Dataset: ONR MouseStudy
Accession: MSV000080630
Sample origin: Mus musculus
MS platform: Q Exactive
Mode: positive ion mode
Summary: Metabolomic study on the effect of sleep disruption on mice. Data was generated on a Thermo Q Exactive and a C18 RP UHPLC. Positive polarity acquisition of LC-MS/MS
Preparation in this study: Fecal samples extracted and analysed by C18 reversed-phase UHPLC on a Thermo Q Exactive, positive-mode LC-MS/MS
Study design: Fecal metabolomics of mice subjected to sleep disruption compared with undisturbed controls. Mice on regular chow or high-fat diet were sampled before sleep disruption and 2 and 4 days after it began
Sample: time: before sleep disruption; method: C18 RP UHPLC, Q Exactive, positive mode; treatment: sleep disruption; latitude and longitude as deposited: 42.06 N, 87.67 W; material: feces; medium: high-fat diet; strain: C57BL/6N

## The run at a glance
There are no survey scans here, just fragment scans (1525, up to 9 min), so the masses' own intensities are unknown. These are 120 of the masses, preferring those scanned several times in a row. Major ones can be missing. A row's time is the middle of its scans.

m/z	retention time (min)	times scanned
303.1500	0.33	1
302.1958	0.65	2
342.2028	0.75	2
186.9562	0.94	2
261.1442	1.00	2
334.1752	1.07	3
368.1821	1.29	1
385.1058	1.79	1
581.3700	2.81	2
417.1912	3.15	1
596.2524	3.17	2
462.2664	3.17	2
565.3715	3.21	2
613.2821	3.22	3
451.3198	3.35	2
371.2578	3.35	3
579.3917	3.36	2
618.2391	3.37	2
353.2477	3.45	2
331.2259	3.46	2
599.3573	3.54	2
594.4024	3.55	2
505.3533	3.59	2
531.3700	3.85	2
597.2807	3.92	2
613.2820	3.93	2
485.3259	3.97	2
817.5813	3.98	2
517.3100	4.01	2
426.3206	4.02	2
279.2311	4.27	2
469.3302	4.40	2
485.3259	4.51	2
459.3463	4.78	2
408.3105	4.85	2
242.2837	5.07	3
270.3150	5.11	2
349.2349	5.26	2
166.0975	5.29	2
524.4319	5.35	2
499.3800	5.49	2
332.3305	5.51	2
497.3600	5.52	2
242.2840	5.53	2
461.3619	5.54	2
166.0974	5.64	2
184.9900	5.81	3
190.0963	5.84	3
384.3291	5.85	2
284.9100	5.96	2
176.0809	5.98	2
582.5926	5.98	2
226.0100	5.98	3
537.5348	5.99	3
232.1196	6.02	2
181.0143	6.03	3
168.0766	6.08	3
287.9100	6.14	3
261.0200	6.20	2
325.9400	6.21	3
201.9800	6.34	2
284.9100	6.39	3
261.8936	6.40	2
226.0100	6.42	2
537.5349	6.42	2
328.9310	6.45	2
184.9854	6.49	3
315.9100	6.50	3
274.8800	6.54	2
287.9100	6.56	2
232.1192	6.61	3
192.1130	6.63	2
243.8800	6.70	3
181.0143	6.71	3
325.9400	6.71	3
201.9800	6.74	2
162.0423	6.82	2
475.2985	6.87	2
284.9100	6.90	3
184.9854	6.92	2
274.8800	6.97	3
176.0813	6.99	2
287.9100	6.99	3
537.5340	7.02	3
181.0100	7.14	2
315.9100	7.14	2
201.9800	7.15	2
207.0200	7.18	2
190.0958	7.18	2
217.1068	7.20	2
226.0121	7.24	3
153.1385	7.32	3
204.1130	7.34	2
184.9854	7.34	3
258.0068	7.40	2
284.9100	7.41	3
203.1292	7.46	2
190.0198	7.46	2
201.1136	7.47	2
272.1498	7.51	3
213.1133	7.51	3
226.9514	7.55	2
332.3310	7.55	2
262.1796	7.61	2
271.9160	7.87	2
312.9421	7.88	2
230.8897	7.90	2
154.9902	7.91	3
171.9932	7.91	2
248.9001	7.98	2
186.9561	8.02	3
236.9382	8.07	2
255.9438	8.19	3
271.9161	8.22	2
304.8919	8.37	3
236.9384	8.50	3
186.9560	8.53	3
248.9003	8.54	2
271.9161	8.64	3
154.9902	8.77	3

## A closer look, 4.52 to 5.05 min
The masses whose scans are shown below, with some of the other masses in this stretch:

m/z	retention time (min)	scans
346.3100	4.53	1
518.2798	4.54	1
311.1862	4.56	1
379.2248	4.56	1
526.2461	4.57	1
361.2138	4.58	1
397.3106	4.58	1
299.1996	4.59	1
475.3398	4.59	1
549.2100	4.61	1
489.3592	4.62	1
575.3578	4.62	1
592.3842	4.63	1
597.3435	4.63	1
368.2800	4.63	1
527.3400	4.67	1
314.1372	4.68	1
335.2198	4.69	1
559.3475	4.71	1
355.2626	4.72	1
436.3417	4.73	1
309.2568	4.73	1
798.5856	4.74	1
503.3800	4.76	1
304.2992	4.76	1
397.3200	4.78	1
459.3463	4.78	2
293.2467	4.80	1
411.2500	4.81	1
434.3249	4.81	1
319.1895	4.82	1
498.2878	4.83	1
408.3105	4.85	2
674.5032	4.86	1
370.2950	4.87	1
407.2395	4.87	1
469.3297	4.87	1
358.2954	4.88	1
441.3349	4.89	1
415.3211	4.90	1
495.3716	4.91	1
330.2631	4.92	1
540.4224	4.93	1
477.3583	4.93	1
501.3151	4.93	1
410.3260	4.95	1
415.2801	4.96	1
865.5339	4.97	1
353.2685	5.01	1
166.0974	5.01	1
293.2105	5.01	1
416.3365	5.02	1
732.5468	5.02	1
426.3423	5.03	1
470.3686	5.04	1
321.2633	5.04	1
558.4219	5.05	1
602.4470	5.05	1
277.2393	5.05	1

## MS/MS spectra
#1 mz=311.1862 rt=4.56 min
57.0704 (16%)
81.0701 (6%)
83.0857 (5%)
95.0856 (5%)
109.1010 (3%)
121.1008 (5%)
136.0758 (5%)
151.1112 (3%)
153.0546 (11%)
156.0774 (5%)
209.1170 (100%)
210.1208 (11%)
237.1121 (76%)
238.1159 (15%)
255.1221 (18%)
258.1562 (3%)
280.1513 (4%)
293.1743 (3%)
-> Ion C17H27O5+, likely [M+H]+ of C17H26O5; structure open.
Peaks: 255.1221 = C13H19O5+ | 237.1121 = C13H17O4+ | 209.1170 = C12H17O3+ | 153.0546 = C8H9O3+ | 121.1008 = C9H13+ | 95.0856 = C7H11+ | 83.0857 = C6H11+ | 81.0701 = C6H9+ | 57.0704 = C4H9+

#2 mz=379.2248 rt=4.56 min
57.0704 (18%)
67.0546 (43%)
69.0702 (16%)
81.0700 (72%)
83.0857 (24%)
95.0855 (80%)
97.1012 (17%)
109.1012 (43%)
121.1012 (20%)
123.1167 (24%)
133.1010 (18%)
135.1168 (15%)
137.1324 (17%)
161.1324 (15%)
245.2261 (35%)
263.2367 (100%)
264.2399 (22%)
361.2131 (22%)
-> Ion C18H36O6P+, likely [M+H]+ of C18H35O6P; structure open. Another ion of the same compound would help confirm this.
Peaks: 361.2131 = C18H34O5P+ | 161.1324 = C12H17+ | 137.1324 = C10H17+ | 135.1168 = C10H15+ | 133.1010 = C10H13+ | 123.1167 = C9H15+ | 121.1012 = C9H13+ | 109.1012 = C8H13+ | 97.1012 = C7H13+ | 95.0855 = C7H11+ | 83.0857 = C6H11+ | 81.0700 = C6H9+ | 69.0702 = C5H9+ | 67.0546 = C5H7+ | 57.0704 = C4H9+

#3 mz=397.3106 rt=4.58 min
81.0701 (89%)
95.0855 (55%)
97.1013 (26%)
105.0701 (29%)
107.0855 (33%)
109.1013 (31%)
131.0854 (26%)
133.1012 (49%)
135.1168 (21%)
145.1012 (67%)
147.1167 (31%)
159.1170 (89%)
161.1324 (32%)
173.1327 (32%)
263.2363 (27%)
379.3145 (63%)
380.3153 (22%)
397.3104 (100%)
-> The ion is C27H41O2+. Class: Steroids and steroid derivatives.
Possible structures (probability): 0.22 3beta,7alpha-Dihydroxy-5-cholestenoate, CC(CCCC(C)C1CCC2C3C(O)C=C4CC(O)CCC4(C)C3CCC12C)C(=O)O as [M+H-2H2O]+ | 0.04 CC(CCCC(C)C1CCC2C3C=CC4=CC(O)CCC4(C)C3CCC12C)C(=O)O as [M+H-H2O]+ | 0.04 3beta,4beta-dihydroxycholest-5-en-26-oate, CC(CCCC(C)C1CCC2C3CC=C4C(O)C(O)CCC4(C)C3CCC12C)C(=O)O as [M+H-2H2O]+ | 0.70 not listed
Peaks: 397.3104 = C27H41O2+ (precursor) | 263.2363 = C18H31O+ | 173.1327 = C13H17+ | 161.1324 = C12H17+ | 159.1170 = C12H15+ | 147.1167 = C11H15+ | 145.1012 = C11H13+ | 135.1168 = C10H15+ | 133.1012 = C10H13+ | 131.0854 = C10H11+ | 109.1013 = C8H13+ | 107.0855 = C8H11+ | 105.0701 = C8H9+ | 97.1013 = C7H13+ | 95.0855 = C7H11+ | 81.0701 = C6H9+

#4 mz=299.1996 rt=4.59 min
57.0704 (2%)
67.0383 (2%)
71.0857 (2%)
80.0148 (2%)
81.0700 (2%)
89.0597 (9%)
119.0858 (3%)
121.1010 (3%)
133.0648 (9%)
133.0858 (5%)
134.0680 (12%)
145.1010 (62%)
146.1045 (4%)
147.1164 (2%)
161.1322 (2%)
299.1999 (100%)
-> The ion is C20H27O2+.
Peaks: 299.1999 = C20H27O2+ (precursor) | 161.1322 = C12H17+ | 147.1164 = C11H15+ | 145.1010 = C11H13+ | 133.0648 = C9H9O+ | 121.1010 = C9H13+ | 119.0858 = C9H11+

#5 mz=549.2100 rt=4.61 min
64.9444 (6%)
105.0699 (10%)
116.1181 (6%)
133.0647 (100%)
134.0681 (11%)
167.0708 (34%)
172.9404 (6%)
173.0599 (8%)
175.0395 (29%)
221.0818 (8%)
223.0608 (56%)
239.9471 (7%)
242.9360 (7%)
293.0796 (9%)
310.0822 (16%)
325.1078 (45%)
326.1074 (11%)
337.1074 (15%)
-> By mass alone: 116.1181 C5H14N3+, 105.0699 C8H9+.

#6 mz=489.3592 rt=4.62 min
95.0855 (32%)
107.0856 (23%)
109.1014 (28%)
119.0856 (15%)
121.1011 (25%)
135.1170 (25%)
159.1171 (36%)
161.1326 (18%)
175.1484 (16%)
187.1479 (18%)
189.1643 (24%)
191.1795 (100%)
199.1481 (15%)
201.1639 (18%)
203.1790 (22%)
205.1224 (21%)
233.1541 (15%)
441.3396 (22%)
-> Ion C30H49O5+, likely [M+H]+ of C30H48O5; structure open. Class: Prenol lipids.
Peaks: 441.3396 = C29H45O3+ | 233.1541 = C15H21O2+ | 205.1224 = C13H17O2+ | 203.1790 = C15H23+ | 201.1639 = C15H21+ | 199.1481 = C15H19+ | 191.1795 = C14H23+ | 189.1643 = C14H21+ | 187.1479 = C14H19+ | 175.1484 = C13H19+ | 161.1326 = C12H17+ | 159.1171 = C12H15+ | 135.1170 = C10H15+ | 121.1011 = C9H13+ | 119.0856 = C9H11+ | 109.1014 = C8H13+ | 107.0856 = C8H11+ | 95.0855 = C7H11+

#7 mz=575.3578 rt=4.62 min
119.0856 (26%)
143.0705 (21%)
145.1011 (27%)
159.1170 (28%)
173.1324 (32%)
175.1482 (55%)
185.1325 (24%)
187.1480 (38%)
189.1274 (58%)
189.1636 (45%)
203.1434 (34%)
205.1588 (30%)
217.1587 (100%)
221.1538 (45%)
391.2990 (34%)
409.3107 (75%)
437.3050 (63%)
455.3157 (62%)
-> Ion C33H51O8+, likely [M+H]+ of C33H50O8; structure open.
Peaks: 455.3157 = C29H43O4+ | 437.3050 = C29H41O3+ | 409.3107 = C28H41O2+ | 391.2990 = C28H39O+ | 221.1538 = C14H21O2+ | 217.1587 = C15H21O+ | 205.1588 = C14H21O+ | 203.1434 = C14H19O+ | 189.1636 = C14H21+ | 189.1274 = C13H17O+ | 187.1480 = C14H19+ | 185.1325 = C14H17+ | 175.1482 = C13H19+ | 173.1324 = C13H17+ | 159.1170 = C12H15+ | 145.1011 = C11H13+ | 143.0705 = C7H11O3+ | 119.0856 = C9H11+

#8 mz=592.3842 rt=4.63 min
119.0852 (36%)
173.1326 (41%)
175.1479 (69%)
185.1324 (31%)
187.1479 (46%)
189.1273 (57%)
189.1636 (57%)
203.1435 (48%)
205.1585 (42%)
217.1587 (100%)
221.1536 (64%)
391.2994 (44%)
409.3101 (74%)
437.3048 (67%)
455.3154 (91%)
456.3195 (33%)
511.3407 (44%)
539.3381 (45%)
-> Elutes with scan 7, and the two masses fit one molecule, C33H50O8, as [M+H]+ there and [M+NH4]+ here. So this ion is probably C33H54NO8+.
Peaks: 539.3381 = C33H47O6+ | 511.3407 = C32H47O5+ | 455.3154 = C29H43O4+ | 409.3101 = C28H41O2+ | 221.1536 = C14H21O2+ | 217.1587 = C15H21O+ | 205.1585 = C14H21O+ | 203.1435 = C14H19O+ | 189.1636 = C14H21+ | 189.1273 = C13H17O+ | 187.1479 = C14H19+ | 185.1324 = C14H17+ | 175.1479 = C13H19+ | 173.1326 = C13H17+ | 119.0852 = C9H11+

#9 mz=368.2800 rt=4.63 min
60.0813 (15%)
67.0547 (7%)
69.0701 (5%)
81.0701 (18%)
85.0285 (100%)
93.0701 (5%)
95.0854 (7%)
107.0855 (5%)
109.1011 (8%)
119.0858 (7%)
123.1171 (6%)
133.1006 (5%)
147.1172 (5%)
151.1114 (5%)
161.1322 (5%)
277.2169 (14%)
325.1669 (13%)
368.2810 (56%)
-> The ion is C21H38NO4+.
Peaks: 368.2810 = C21H38NO4+ (precursor) | 277.2169 = C18H29O2+ | 161.1322 = C12H17+ | 151.1114 = C10H15O+ | 147.1172 = C11H15+ | 133.1006 = C10H13+ | 123.1171 = C9H15+ | 119.0858 = C9H11+ | 109.1011 = C8H13+ | 107.0855 = C8H11+ | 95.0854 = C7H11+ | 93.0701 = C7H9+ | 85.0285 = C4H5O2+ | 81.0701 = C6H9+ | 69.0701 = C5H9+ | 67.0547 = C5H7+ | 60.0813 = C3H10N+

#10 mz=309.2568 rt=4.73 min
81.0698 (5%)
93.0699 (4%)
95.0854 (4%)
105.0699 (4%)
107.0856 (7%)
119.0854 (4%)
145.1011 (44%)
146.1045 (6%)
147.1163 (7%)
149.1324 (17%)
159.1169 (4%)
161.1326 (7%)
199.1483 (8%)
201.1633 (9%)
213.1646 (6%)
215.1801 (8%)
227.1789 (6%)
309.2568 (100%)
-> The ion is C23H33+. Possibly formed in the source.
Peaks: 309.2568 = C23H33+ (precursor) | 227.1789 = C17H23+ | 215.1801 = C16H23+ | 213.1646 = C16H21+ | 201.1633 = C15H21+ | 199.1483 = C15H19+ | 161.1326 = C12H17+ | 159.1169 = C12H15+ | 149.1324 = C11H17+ | 147.1163 = C11H15+ | 145.1011 = C11H13+ | 119.0854 = C9H11+ | 107.0856 = C8H11+ | 105.0699 = C8H9+ | 95.0854 = C7H11+ | 93.0699 = C7H9+ | 81.0698 = C6H9+

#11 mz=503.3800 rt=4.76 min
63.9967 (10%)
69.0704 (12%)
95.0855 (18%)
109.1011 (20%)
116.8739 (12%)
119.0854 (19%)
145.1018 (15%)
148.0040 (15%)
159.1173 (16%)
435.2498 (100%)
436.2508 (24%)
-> By mass alone: 159.1173 C12H15+, 145.1018 C11H13+, 119.0854 C9H11+, 109.1011 C8H13+, 95.0855 C7H11+, 69.0704 C5H9+.

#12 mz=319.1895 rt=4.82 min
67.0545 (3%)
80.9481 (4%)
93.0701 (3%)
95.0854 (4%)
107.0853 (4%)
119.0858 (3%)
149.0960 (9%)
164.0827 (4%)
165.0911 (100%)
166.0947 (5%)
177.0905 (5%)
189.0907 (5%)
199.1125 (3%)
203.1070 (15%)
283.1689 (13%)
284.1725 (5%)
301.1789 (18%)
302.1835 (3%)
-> Ion C19H27O4+, likely [M+H]+ of C19H26O4; structure open.
Possible structures for C19H26O4 [M+H]+ (probability): 0.11 Cc1c(C)c2c(c(C)c1O)C=CC(C)(CCCC(C)C(=O)O)O2 (in silico) | 0.89 not listed
Peaks: 301.1789 = C19H25O3+ | 283.1689 = C19H23O2+ | 203.1070 = C13H15O2+ | 189.0907 = C12H13O2+ | 177.0905 = C11H13O2+ | 165.0911 = C10H13O2+ | 149.0960 = C10H13O+

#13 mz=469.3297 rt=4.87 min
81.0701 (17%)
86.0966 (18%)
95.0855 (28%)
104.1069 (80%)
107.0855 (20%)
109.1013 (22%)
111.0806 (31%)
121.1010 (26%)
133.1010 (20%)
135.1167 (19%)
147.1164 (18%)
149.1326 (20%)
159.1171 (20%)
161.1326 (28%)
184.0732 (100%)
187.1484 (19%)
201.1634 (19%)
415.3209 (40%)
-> By mass alone: 161.1326 C12H17+, 159.1171 C12H15+, 149.1326 C11H17+, 147.1164 C11H15+, 135.1167 C10H15+, 133.1010 C10H13+, 121.1010 C9H13+, 109.1013 C8H13+, 107.0855 C8H11+, 104.1069 C5H14NO+, 95.0855 C7H11+, 86.0966 C5H12N+, 81.0701 C6H9+. Possible markers: 104.1069 (choline).

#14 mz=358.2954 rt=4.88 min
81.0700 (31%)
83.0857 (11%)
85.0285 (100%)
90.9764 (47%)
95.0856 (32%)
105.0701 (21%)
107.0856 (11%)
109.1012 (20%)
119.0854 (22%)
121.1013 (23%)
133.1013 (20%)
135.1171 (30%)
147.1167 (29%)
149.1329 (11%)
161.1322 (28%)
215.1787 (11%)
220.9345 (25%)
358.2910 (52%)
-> By mass alone: 149.1329 C11H17+, 147.1167 C11H15+, 135.1171 C10H15+, 133.1013 C10H13+, 121.1013 C9H13+, 119.0854 C9H11+, 109.1012 C8H13+, 107.0856 C8H11+, 105.0701 C8H9+, 95.0856 C7H11+, 85.0285 C4H5O2+, 83.0857 C6H11+, 81.0700 C6H9+.

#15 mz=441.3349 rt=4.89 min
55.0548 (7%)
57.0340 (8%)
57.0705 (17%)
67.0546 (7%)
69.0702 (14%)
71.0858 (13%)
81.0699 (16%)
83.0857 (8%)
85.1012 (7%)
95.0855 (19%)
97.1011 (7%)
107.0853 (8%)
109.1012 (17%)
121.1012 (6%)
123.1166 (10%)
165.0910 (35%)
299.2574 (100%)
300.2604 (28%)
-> The ion is C29H45O3+. This scan alone may not settle the call.
Peaks: 299.2574 = C18H35O3+ | 165.0910 = C10H13O2+ | 123.1166 = C9H15+ | 121.1012 = C9H13+ | 109.1012 = C8H13+ | 107.0853 = C8H11+ | 97.1011 = C7H13+ | 95.0855 = C7H11+ | 85.1012 = C6H13+ | 83.0857 = C6H11+ | 81.0699 = C6H9+ | 71.0858 = C5H11+ | 69.0702 = C5H9+ | 67.0546 = C5H7+ | 57.0705 = C4H9+ | 57.0340 = C3H5O+ | 55.0548 = C4H7+

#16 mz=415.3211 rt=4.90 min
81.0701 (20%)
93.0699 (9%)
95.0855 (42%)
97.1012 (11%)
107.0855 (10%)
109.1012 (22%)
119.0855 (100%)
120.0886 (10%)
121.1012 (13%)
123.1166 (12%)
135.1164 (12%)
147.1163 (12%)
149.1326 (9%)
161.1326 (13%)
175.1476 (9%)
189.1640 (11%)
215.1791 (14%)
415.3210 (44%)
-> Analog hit: Obeticholic acid | CCC1C(O)C2C3CCC(C(C)CCC(=O)O)C3(C)CCC2C2(C)CCC(O)CC12 | [M+H-H2O]+ | delta +12.0000 | +C. Ion formula C27H43O3+. Treat the relationship as a lead only.
Peaks: 415.3210 = C27H43O3+ (precursor) | 215.1791 = C16H23+ | 189.1640 = C14H21+ | 175.1476 = C13H19+ | 161.1326 = C12H17+ | 149.1326 = C11H17+ | 147.1163 = C11H15+ | 135.1164 = C10H15+ | 123.1166 = C9H15+ | 121.1012 = C9H13+ | 119.0855 = C9H11+ | 109.1012 = C8H13+ | 107.0855 = C8H11+ | 97.1012 = C7H13+ | 95.0855 = C7H11+ | 93.0699 = C7H9+ | 81.0701 = C6H9+

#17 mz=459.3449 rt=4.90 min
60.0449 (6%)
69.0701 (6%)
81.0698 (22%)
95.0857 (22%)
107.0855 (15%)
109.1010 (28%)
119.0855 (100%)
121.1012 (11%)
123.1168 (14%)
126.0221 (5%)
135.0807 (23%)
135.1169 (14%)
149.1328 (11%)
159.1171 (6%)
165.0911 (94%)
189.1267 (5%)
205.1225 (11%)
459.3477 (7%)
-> The ion is C29H47O4+. This scan alone may not settle the call.
Possible structures for C29H46O4 [M+H]+ (probability): 0.08 CC(=CCCC(C)CCCC(C)CCCC1(C)CCc2c(C)c(O)c(C)c(C)c2O1)C(=O)O (in silico) | 0.05 Cc1c(C)c2c(c(C=O)c1O)CCC(C)(C(=O)CCC(C)CCCC(C)CCCC(C)C)O2 | 0.87 not listed
Peaks: 459.3477 = C29H47O4+ (precursor) | 205.1225 = C13H17O2+ | 189.1267 = C13H17O+ | 165.0911 = C10H13O2+ | 159.1171 = C12H15+ | 149.1328 = C11H17+ | 135.1169 = C10H15+ | 135.0807 = C9H11O+ | 123.1168 = C9H15+ | 121.1012 = C9H13+ | 119.0855 = C9H11+ | 109.1010 = C8H13+ | 107.0855 = C8H11+ | 95.0857 = C7H11+ | 81.0698 = C6H9+ | 69.0701 = C5H9+

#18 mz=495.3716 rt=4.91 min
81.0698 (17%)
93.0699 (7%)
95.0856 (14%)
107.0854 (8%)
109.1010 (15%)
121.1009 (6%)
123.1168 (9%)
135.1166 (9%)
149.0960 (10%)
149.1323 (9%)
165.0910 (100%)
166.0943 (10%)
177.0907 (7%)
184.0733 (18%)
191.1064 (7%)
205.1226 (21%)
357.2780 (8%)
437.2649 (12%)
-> Ion C29H51O6+, likely [M+H]+ of C29H50O6; structure open. This scan alone may not settle the call.
Peaks: 205.1226 = C13H17O2+ | 191.1064 = C12H15O2+ | 177.0907 = C11H13O2+ | 165.0910 = C10H13O2+ | 149.1323 = C11H17+ | 149.0960 = C10H13O+ | 135.1166 = C10H15+ | 123.1168 = C9H15+ | 121.1009 = C9H13+ | 109.1010 = C8H13+ | 107.0854 = C8H11+ | 95.0856 = C7H11+ | 93.0699 = C7H9+ | 81.0698 = C6H9+

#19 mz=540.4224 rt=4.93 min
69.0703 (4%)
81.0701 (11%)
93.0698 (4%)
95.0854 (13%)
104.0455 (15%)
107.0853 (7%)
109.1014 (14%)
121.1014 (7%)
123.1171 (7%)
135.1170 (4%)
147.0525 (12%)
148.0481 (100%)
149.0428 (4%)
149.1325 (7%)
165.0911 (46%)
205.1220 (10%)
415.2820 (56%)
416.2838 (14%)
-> Tentative composition C31H58NO6+. This scan alone may not settle the call. Some main peaks are unassigned, so the spectrum may be mixed.

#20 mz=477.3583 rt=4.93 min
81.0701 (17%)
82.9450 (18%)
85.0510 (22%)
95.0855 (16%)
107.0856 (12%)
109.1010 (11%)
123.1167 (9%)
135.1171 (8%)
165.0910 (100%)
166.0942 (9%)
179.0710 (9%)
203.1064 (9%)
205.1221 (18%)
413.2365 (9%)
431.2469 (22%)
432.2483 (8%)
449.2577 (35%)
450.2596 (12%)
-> Ion C29H49O5+, likely [M+H]+ of C29H48O5; structure open.
Peaks: 205.1221 = C13H17O2+ | 203.1064 = C13H15O2+ | 179.0710 = C10H11O3+ | 165.0910 = C10H13O2+ | 135.1171 = C10H15+ | 123.1167 = C9H15+ | 109.1010 = C8H13+ | 107.0856 = C8H11+ | 95.0855 = C7H11+ | 81.0701 = C6H9+

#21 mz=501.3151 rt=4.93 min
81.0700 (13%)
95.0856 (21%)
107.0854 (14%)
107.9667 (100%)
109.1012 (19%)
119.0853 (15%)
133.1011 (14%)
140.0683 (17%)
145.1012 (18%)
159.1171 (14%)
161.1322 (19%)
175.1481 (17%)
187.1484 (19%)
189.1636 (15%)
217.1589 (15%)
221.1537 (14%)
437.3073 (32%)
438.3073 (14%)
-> Candidate ion formulas, none certain: C29H45N2O3S+, score 0.12. By mass alone: 161.1322 C12H17+, 159.1171 C12H15+, 145.1012 C11H13+, 133.1011 C10H13+, 119.0853 C9H11+, 109.1012 C8H13+, 107.0854 C8H11+, 95.0856 C7H11+, 81.0700 C6H9+.

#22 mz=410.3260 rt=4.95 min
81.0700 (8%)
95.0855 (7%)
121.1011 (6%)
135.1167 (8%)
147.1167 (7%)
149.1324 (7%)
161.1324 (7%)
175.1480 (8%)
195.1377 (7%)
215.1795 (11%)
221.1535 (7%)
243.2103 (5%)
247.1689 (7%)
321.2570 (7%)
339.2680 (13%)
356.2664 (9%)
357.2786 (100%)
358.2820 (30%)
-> Deoxycholic acid, C24H40O4, [M+NH4]+, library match (level 2). SMILES CC(CCC(=O)O)C1CCC2C3CCC4CC(O)CCC4(C)C3CC(O)C12C Alternative with the same formula: ChenoDeoxyCholic acid (CC(CCC(=O)O)C1CCC2C3C(O)CC4CC(O)CCC4(C)C3CCC12C).
Peaks: 357.2786 = C24H37O2+ | 339.2680 = C24H35O+ | 321.2570 = C24H33+ | 221.1535 = C14H21O2+ | 215.1795 = C16H23+ | 195.1377 = C12H19O2+ | 175.1480 = C13H19+ | 161.1324 = C12H17+ | 149.1324 = C11H17+ | 147.1167 = C11H15+ | 135.1167 = C10H15+ | 121.1011 = C9H13+ | 95.0855 = C7H11+ | 81.0700 = C6H9+

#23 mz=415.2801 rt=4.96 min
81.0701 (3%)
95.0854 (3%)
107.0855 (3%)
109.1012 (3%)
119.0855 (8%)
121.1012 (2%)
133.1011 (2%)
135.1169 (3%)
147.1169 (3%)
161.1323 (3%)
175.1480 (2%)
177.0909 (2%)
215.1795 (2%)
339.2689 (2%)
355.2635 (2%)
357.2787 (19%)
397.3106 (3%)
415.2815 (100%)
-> Comes out with scan 22, and the two masses fit one molecule, C24H40O4, as [M+NH4]+ there and [M+Na]+ here. So this ion is probably C24H40NaO4+.
Peaks: 415.2815 = C24H40NaO4+ (precursor) | 339.2689 = C24H35O+ | 215.1795 = C16H23+ | 177.0909 = C11H13O2+ | 175.1480 = C13H19+ | 161.1323 = C12H17+ | 147.1169 = C11H15+ | 135.1169 = C10H15+ | 133.1011 = C10H13+ | 121.1012 = C9H13+ | 119.0855 = C9H11+ | 109.1012 = C8H13+ | 107.0855 = C8H11+ | 95.0854 = C7H11+ | 81.0701 = C6H9+

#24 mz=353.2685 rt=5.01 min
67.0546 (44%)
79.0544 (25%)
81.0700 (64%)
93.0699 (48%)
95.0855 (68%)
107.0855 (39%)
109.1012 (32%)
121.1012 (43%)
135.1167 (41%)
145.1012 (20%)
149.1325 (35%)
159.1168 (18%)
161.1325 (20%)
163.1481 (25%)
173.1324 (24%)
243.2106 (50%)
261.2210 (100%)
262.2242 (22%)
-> A weak lead: MG 18:3, C21H36O4, [M+H]+.
Peaks: 261.2210 = C18H29O+ | 243.2106 = C18H27+ | 173.1324 = C13H17+ | 163.1481 = C12H19+ | 161.1325 = C12H17+ | 159.1168 = C12H15+ | 149.1325 = C11H17+ | 145.1012 = C11H13+ | 135.1167 = C10H15+ | 121.1012 = C9H13+ | 109.1012 = C8H13+ | 107.0855 = C8H11+ | 95.0855 = C7H11+ | 93.0699 = C7H9+ | 81.0700 = C6H9+ | 79.0544 = C6H7+ | 67.0546 = C5H7+

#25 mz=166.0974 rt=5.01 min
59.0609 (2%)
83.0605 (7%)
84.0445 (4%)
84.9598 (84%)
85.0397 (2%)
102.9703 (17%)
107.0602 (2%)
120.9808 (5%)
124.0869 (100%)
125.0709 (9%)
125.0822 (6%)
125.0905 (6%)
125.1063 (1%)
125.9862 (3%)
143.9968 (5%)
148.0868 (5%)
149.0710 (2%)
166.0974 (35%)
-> Tentative composition C8H12N3O+.

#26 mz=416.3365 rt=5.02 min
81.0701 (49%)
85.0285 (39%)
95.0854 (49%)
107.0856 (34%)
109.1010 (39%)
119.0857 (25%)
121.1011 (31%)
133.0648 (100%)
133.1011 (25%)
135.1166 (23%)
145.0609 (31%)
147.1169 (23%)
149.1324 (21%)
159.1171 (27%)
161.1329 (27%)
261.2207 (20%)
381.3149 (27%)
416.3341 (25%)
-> Tentative composition C23H46NO5+. Another ion of the same compound would help confirm this.
Peaks: 416.3341 = C23H46NO5+ (precursor) | 161.1329 = C12H17+ | 159.1171 = C12H15+ | 149.1324 = C11H17+ | 147.1169 = C11H15+ | 135.1166 = C10H15+ | 133.1011 = C10H13+ | 133.0648 = C9H9O+ | 121.1011 = C9H13+ | 119.0857 = C9H11+ | 109.1010 = C8H13+ | 107.0856 = C8H11+ | 95.0854 = C7H11+ | 85.0285 = C4H5O2+ | 81.0701 = C6H9+

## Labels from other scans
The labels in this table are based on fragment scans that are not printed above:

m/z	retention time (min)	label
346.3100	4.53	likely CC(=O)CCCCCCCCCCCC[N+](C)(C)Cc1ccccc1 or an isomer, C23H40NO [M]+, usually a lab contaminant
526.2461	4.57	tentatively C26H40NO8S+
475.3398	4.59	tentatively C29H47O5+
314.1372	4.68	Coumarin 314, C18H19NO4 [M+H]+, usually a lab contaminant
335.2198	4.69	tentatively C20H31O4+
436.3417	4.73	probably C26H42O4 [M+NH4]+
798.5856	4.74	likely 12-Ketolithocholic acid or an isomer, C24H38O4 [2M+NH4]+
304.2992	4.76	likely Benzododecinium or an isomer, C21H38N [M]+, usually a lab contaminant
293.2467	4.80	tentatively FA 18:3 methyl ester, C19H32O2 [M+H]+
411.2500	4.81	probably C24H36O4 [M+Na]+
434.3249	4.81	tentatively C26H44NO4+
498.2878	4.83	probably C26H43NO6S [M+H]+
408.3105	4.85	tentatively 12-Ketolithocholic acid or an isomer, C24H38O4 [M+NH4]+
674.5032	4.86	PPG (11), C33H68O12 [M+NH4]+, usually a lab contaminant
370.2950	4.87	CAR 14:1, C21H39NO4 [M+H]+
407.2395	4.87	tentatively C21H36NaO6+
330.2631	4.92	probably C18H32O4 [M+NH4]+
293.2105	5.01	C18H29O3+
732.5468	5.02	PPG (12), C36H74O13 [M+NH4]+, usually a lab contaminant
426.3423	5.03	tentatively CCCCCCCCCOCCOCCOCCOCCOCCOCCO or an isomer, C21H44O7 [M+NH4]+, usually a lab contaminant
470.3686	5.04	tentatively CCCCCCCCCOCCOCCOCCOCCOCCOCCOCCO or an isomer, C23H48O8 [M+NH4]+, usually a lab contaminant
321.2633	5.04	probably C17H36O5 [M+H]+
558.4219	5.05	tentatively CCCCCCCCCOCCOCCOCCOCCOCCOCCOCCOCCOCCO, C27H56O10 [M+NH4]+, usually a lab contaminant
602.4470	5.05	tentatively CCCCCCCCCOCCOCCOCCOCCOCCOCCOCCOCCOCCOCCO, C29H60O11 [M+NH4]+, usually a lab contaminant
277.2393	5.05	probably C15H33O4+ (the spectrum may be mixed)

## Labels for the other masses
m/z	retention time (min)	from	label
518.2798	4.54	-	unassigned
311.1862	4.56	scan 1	probably C17H26O5 [M+H]+
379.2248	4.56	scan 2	probably C18H35O6P [M+H]+
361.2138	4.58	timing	probably [M+H-H2O]+ of the molecule that gives 379.2248 (C18H35O6P)
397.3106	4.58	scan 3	C27H41O2+
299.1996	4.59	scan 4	C20H27O2+
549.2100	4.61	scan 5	unassigned
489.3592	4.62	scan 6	probably C30H48O5 [M+H]+
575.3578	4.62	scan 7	probably C33H50O8 [M+H]+
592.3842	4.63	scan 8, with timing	probably [M+NH4]+ of the molecule that gives 575.3578 (C33H50O8)
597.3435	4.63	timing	probably [M+Na]+ of the molecule that gives 575.3578 (C33H50O8)
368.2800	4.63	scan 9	C21H38NO4+
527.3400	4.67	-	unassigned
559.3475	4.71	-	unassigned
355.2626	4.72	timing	probably [M+H-2H2O]+ of the molecule that gives 798.5856 (likely 12-Ketolithocholic acid or an isomer)
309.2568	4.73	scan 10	probably C23H33+
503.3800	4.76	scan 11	unassigned
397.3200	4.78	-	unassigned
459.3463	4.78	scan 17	probably C29H47O4+
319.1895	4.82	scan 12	probably C19H26O4 [M+H]+
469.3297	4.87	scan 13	unassigned
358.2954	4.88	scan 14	unassigned
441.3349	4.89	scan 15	probably C29H45O3+
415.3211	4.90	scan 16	C27H43O3+
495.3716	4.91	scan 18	probably C29H50O6 [M+H]+
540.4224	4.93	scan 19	tentatively C31H58NO6+ (the spectrum may be mixed)
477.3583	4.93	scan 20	probably C29H48O5 [M+H]+
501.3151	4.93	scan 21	unassigned
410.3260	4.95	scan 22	putatively Deoxycholic acid or an isomer, C24H40O4 [M+NH4]+
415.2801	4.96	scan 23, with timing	probably [M+Na]+ of the molecule that gives 410.3260 (putatively Deoxycholic acid or an isomer)
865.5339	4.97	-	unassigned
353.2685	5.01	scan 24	tentatively MG 18:3, C21H36O4 [M+H]+
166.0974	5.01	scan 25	tentatively C8H12N3O+
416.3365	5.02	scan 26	tentatively C23H46NO5+

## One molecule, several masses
- At 4.56 min, 2 masses probably come from one molecule, C18H35O6P: 379.2248 [M+H]+ and 361.2138 [M+H-H2O]+.
- At 4.62 min, 3 masses probably come from one molecule, C33H50O8: 575.3578 [M+H]+, 597.3435 [M+Na]+ and 592.3842 [M+NH4]+.
- At 4.74 min, 2 masses probably come from one molecule, likely 12-Ketolithocholic acid or an isomer (C24H38O4): 798.5856 [2M+NH4]+ and 355.2626 [M+H-2H2O]+.
- At 4.95 min, 2 masses probably come from one molecule, putatively Deoxycholic acid or an isomer (C24H40O4): 410.3260 [M+NH4]+ and 415.2801 [M+Na]+.